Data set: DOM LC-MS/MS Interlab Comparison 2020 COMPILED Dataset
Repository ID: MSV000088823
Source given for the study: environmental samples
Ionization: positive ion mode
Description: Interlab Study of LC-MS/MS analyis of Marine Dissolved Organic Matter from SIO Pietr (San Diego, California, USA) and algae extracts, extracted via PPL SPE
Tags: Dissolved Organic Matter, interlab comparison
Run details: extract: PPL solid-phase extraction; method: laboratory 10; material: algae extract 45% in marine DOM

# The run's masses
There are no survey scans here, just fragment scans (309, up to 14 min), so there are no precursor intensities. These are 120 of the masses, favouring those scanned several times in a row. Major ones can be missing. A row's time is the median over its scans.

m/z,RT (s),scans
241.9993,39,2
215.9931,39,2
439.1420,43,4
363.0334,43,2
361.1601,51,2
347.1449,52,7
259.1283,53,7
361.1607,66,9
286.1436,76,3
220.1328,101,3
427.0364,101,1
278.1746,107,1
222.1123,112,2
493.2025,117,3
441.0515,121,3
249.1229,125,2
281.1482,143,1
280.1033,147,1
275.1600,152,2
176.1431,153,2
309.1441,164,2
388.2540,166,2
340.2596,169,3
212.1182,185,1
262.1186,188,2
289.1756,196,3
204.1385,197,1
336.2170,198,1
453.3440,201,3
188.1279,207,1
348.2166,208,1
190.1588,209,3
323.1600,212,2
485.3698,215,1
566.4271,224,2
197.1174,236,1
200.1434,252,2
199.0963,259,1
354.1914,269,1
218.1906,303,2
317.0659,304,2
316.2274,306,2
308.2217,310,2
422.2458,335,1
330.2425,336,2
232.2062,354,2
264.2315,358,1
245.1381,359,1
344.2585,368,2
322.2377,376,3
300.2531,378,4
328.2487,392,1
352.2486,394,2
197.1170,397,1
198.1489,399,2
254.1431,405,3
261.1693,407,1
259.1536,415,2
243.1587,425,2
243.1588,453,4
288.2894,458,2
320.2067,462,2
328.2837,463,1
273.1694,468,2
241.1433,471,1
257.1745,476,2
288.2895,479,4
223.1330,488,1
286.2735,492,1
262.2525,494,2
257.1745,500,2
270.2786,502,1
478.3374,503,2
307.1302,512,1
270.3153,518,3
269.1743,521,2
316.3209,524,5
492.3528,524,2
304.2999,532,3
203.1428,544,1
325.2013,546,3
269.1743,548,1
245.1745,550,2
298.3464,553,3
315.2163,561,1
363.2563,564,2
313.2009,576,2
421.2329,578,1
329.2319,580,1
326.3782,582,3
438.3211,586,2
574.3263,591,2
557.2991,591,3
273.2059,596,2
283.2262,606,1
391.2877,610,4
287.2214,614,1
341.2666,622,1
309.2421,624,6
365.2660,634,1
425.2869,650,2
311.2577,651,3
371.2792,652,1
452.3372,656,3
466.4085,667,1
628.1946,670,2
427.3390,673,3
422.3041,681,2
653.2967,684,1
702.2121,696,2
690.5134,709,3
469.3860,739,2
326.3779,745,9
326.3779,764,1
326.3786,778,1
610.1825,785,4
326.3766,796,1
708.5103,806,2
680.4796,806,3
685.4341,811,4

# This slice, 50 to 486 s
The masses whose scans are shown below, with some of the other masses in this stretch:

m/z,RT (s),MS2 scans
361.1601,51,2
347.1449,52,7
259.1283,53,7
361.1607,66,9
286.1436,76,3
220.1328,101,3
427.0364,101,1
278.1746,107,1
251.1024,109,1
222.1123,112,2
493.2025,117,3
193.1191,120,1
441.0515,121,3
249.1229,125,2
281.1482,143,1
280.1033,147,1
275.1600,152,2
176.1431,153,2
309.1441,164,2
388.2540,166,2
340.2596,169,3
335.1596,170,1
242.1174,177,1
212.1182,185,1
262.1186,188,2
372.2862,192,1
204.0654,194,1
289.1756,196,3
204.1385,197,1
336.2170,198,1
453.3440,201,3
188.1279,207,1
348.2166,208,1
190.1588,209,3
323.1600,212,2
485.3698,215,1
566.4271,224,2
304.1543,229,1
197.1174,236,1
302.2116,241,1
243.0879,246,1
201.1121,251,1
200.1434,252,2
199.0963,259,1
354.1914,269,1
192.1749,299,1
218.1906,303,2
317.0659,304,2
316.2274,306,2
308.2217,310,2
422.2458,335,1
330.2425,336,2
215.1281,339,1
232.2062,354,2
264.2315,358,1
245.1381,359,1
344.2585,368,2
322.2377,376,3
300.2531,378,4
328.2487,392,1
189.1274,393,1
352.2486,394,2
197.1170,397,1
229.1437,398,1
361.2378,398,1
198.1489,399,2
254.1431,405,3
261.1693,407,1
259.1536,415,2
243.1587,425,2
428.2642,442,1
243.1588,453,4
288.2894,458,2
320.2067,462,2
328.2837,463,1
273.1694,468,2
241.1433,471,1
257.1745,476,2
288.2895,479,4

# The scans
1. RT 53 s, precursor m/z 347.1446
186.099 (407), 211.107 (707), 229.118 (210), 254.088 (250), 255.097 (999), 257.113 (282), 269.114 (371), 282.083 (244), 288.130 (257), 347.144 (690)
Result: Likely formula C14H22N2O8 ([M+H]+, ion C14H23N2O8+). Confidence 0.97.

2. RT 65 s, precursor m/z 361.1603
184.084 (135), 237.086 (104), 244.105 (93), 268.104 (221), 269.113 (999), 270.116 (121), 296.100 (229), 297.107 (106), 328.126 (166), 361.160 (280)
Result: Likely formula C15H24N2O8 ([M+H]+, ion C15H25N2O8+). Confidence 0.96. Class: Carboxylic acids and derivatives.

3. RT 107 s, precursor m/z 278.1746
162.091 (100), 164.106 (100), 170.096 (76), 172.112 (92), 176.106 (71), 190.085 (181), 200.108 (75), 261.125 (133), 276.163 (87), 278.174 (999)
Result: Likely formula C16H23NO3 ([M+H]+, ion C16H24NO3+).

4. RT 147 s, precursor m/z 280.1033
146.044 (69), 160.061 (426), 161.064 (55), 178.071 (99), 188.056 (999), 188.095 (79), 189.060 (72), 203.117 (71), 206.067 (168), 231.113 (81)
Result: Fragments: 206.067 C8H8N5O2+, 146.044 C5H8NO4+. Tentative composition C11H14N5O4+.

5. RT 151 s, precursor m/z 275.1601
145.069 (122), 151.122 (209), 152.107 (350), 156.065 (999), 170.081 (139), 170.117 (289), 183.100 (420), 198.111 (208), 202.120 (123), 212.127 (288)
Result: Likely CC(=O)NCCCCNC(CCCC(=O)O)C(=O)O or a close isomer (C12H22N2O5, [M+H]+). A better scan would help confirm this. Confidence 0.72.
Structure candidates for C12H22N2O5 [M+H]+, most likely first:
  CC(=O)NCCCCNC(CCCC(=O)O)C(=O)O: 0.34
  something else: 0.66

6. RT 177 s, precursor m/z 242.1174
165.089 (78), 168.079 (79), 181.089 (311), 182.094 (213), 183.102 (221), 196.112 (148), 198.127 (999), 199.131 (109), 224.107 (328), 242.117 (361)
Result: Neutral losses: H2O to 224.107, CO2 to 198.127, CH2O2 to 196.112.

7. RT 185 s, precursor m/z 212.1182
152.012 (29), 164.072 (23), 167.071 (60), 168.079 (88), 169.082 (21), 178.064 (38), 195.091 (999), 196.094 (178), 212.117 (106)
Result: Neutral losses: NH3 to 195.091. Ranked ion formulas (unconfirmed): C13H14N3+, score 0.96. The first would be C13H13N3 as [M+H]+.

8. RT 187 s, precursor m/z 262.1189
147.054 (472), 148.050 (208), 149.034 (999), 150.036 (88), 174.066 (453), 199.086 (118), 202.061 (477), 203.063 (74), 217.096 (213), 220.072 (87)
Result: Imazapyr, C13H15N3O3, [M+H]+, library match (level 2). SMILES CC(C)C1(C)N=C(c2ncccc2C(=O)O)NC1=O

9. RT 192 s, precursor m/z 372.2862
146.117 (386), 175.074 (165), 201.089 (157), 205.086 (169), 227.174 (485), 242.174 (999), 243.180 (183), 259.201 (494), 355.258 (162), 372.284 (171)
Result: Peaks explained: 355.258 C19H35N2O4+, 259.201 C13H27N2O3+, 242.174 C13H24NO3+, 146.117 C7H16NO2+. Tentative composition C19H38N3O4+. Confidence 0.60.

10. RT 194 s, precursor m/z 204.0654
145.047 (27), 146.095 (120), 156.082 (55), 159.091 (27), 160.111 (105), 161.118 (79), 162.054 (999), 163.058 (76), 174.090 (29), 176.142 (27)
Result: Likely formula C11H9NO3 ([M+H]+, ion C11H10NO3+). Confidence 0.91.

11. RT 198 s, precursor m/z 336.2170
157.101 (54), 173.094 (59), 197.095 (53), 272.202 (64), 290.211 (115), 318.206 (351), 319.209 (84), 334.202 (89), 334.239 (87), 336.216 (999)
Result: Assigned product ions: 318.206 C19H28NO3+, 290.211 C18H28NO2+. Composition C19H30NO4+; not identified further. Confidence 0.99.

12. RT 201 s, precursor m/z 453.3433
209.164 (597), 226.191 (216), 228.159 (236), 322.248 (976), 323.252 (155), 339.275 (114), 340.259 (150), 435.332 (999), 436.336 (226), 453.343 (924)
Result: Composition C24H45N4O4+; not identified further. Confidence 0.98. Class: Lactams.

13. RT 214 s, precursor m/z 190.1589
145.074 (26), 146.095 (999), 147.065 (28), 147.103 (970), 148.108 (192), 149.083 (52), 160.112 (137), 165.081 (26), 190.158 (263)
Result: Tentative composition C13H20N+. The call may need more than this one scan.

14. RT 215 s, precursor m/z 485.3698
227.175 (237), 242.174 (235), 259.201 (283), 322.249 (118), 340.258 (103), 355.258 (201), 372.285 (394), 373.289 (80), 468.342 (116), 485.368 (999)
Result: Likely formula C25H48N4O5 ([M+H]+, ion C25H49N4O5+). Confidence 0.93.
Structure candidates for C25H48N4O5 [M+H]+, most likely first:
  COC(=O)CCCCCNC(=O)CCCCCNC(=O)CCCCCNC(=O)CCCCCN (in silico): 0.21
  something else: 0.79

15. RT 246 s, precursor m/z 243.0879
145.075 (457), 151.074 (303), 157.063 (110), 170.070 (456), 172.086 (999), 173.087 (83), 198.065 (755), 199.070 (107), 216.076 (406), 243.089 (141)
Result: Neutral losses: HCN to 216.076. Small ions: 172.086 C10H10N3+.

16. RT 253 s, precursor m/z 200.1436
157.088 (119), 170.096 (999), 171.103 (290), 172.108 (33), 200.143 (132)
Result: Likely formula C14H17N ([M+H]+, ion C14H18N+). Confidence 0.98. Class: Quinolines and derivatives.

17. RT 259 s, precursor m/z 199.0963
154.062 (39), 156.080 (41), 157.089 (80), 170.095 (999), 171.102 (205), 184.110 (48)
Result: Neutral losses: CO to 171.102. Small ions: 171.102 C9H15O3+.

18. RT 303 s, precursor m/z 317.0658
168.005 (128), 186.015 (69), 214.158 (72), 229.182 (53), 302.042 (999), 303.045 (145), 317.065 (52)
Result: Composition C16H13O7+; not identified further. Confidence 1.00.

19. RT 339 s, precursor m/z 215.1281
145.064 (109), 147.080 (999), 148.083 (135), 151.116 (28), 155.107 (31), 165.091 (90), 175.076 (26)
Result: Composition C11H19O4+; not identified further. Another ion of the same compound would help confirm this. Confidence 0.93.

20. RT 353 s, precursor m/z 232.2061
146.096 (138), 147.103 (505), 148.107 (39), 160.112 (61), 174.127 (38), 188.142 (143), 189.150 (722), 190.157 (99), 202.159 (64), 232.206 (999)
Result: Likely formula C16H25N ([M+H]+, ion C16H26N+). Confidence 0.94.

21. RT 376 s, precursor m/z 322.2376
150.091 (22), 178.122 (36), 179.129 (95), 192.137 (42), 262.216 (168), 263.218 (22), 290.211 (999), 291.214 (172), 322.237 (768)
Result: Neutral losses: CH4O to 290.211, C2H4O2 to 262.216. Assigned ions: 290.211 C18H28NO2+, 262.216 C17H28NO+. [M+H]+ of C19H31NO3; a weak lead is methyl 12-(5-hydroxy-6-methyl-2-pyridinyl)dodecanoate, COC(=O)CCCCCCCCCCCc1ccc(O)c(C)n1 or something close to it. Confidence 0.50.
Structure candidates for C19H31NO3 [M+H]+, most likely first:
  methyl 12-(5-hydroxy-6-methyl-2-pyridinyl)dodecanoate, COC(=O)CCCCCCCCCCCc1ccc(O)c(C)n1: 0.27
  something else: 0.73

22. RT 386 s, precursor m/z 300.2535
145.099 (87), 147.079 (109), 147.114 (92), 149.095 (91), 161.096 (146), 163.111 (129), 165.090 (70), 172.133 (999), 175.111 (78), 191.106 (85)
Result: Peaks explained: 172.133 C9H18NO2+, 161.096 C11H13O+. Likely formula C17H33NO3 ([M+H]+, ion C17H34NO3+). Confidence 0.79.

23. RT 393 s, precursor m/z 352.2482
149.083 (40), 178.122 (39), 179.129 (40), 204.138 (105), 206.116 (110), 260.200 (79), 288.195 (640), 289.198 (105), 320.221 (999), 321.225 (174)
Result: Likely formula C20H33NO4 ([M+H]+, ion C20H34NO4+). Confidence 0.96.
Structure candidates for C20H33NO4 [M+H]+, most likely first:
  CCCCCCCCCC1C(C(=O)OC)=C(C)NC(C)=C1C(=O)OC (in silico): 0.05
  C=C1CCCC2(C)CC3OC(=O)C(CN(C)CC(OC)OC)C3CC12: 0.04
  CCCCCC(=O)C=CC1CCC(=O)N1CCCCCCC(=O)OC: 0.03
  something else: 0.88

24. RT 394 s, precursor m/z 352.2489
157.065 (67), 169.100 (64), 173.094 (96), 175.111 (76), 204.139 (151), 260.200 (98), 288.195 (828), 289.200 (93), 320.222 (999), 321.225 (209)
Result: Neutral losses: CH4O to 320.222. Ranked ion formulas (unconfirmed): C20H34NO4+, score 0.70. Under C20H34NO4+: assigned ions: 320.222 C19H30NO3+, 288.195 C18H26NO2+, 204.139 C13H18NO+, 157.065 C11H9O+.

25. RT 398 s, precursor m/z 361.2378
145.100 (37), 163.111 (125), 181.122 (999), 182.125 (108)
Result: Peaks explained: 181.122 C11H17O2+, 163.111 C11H15O+. Composition C22H33O4+; not identified further. Confidence 1.00.

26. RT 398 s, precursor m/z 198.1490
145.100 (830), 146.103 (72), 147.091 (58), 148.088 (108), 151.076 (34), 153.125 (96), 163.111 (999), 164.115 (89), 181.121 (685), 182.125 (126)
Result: Neutral losses: H2O + NH3 to 163.111. Tentative composition C11H20NO2+. The call may need more than this one scan. Confidence 0.82.
Structure candidates for C11H16O2 [M+NH4]+, most likely first:
  Dihydroactinidiolide, CC1(C)CCCC2(C)OC(=O)C=C12: 0.18
  something else: 0.82

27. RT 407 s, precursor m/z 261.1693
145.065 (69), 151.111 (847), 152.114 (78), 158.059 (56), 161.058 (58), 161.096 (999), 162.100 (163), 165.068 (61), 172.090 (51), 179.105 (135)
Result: Likely formula C13H24O5 ([M+H]+, ion C13H25O5+). Confidence 0.96.

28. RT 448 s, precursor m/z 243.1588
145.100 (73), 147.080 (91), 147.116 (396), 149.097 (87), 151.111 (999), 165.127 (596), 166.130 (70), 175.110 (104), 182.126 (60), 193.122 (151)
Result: Likely formula C13H22O4 ([M+H]+, ion C13H23O4+). Confidence 0.72.

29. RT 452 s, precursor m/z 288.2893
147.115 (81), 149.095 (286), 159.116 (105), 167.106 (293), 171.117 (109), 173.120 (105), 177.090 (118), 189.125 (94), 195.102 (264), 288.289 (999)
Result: Tentative composition C17H38NO2+.

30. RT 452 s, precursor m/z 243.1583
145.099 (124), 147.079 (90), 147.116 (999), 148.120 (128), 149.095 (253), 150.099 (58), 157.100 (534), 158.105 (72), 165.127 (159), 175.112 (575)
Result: Composition C13H23O4+; not identified further. A better scan would help confirm this. Confidence 0.90.

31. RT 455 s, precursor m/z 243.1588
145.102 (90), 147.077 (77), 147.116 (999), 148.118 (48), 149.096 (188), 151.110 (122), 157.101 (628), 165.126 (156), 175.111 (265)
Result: Composition C13H23O4+; not identified further. A better scan would help confirm this. Confidence 0.97.

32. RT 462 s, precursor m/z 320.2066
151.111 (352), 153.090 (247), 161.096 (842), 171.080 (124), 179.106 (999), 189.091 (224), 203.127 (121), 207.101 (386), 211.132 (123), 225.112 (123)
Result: No annotation.

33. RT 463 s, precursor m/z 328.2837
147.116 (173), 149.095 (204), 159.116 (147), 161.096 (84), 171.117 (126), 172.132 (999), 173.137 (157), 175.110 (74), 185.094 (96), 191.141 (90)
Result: No annotation.

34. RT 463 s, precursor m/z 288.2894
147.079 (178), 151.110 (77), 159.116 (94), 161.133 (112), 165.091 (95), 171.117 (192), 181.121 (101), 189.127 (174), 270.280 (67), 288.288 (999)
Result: Neutral losses: H2O to 270.280. Tentative composition C17H38NO2+.

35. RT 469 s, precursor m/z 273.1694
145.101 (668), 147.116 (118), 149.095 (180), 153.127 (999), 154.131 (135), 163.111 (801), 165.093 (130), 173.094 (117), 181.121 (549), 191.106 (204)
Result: Ranked ion formulas (unconfirmed): C14H25O5+, score 0.57. The first would be C14H24O5 as [M+H]+.

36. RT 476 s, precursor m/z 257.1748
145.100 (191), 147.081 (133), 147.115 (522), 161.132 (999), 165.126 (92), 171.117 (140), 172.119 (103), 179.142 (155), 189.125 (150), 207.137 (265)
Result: Tentative composition C14H25O4+. The call may need more than this one scan.

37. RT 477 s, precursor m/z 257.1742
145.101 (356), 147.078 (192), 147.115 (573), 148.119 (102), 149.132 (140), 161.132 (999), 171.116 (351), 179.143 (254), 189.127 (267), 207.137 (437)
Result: Likely formula C14H24O4 ([M+H]+, ion C14H25O4+). Confidence 0.96.

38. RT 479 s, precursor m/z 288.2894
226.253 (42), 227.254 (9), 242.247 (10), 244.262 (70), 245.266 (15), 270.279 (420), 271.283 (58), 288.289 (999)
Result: Composition C17H38NO2+; not identified further. Confidence 1.00.
Structure candidates for C17H37NO2 [M+H]+, most likely first:
  1-[1-hydroxyethyl(tridecyl)amino]ethanol, CCCCCCCCCCCCCN(C(C)O)C(C)O: 0.34
  something else: 0.66

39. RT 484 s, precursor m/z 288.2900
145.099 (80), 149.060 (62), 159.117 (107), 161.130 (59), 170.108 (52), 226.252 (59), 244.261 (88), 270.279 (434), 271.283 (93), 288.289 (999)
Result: Neutral losses: H2O to 270.279. Tentative composition C17H38NO2+. The call may need more than this one scan.

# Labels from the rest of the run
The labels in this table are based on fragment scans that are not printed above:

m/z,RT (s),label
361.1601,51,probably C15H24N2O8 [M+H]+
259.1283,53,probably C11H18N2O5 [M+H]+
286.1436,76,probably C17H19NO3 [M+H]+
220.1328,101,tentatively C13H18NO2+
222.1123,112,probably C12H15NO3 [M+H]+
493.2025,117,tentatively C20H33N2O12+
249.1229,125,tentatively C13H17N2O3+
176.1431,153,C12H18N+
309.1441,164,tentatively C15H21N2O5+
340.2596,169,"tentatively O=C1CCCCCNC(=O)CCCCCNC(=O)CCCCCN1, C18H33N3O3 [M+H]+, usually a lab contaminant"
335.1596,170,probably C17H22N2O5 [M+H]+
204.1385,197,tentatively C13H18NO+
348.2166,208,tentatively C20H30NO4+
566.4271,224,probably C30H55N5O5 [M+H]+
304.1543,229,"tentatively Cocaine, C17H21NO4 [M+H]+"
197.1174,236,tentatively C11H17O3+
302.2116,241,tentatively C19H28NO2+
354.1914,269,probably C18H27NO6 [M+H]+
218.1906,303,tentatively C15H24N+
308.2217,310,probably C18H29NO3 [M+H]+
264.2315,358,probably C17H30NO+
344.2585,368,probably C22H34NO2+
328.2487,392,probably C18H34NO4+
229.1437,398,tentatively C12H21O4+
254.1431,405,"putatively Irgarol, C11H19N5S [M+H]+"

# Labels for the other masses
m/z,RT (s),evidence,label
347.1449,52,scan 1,probably C14H22N2O8 [M+H]+
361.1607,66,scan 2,probably C15H24N2O8 [M+H]+
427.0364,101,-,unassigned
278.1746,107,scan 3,probably C16H23NO3 [M+H]+
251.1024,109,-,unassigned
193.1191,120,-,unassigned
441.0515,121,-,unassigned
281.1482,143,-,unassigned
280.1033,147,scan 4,tentatively C11H14N5O4+
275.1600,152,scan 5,"likely CC(=O)NCCCCNC(CCCC(=O)O)C(=O)O or an isomer, C12H22N2O5 [M+H]+"
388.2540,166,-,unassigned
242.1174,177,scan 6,unassigned
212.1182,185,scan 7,unassigned
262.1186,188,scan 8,"putatively Imazapyr, C13H15N3O3 [M+H]+"
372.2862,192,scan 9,tentatively C19H38N3O4+
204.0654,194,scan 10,probably C11H9NO3 [M+H]+
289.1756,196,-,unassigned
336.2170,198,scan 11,C19H30NO4+
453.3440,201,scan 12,C24H45N4O4+
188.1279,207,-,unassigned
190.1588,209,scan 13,tentatively C13H20N+
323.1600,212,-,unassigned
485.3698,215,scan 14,probably C25H48N4O5 [M+H]+
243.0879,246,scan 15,unassigned
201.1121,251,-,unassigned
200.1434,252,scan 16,probably C14H17N [M+H]+
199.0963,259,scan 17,unassigned
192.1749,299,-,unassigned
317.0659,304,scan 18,C16H13O7+
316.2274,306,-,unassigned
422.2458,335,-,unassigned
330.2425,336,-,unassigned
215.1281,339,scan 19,probably C11H19O4+
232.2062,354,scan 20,probably C16H25N [M+H]+
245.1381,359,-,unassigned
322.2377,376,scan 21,"tentatively methyl 12-(5-hydroxy-6-methyl-2-pyridinyl)dodecanoate or an isomer, C19H31NO3 [M+H]+"
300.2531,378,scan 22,probably C17H33NO3 [M+H]+
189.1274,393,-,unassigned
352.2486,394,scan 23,probably C20H33NO4 [M+H]+
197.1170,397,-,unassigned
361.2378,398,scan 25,C22H33O4+
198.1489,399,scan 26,tentatively C11H20NO2+
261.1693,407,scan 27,probably C13H24O5 [M+H]+
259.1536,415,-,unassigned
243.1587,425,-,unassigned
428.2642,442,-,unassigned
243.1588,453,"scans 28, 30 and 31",probably C13H22O4 [M+H]+
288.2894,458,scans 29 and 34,tentatively C17H38NO2+
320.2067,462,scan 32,unassigned
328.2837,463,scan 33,unassigned
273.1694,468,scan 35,unassigned
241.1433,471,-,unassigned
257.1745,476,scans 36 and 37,probably C14H24O4 [M+H]+
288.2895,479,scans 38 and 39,C17H38NO2+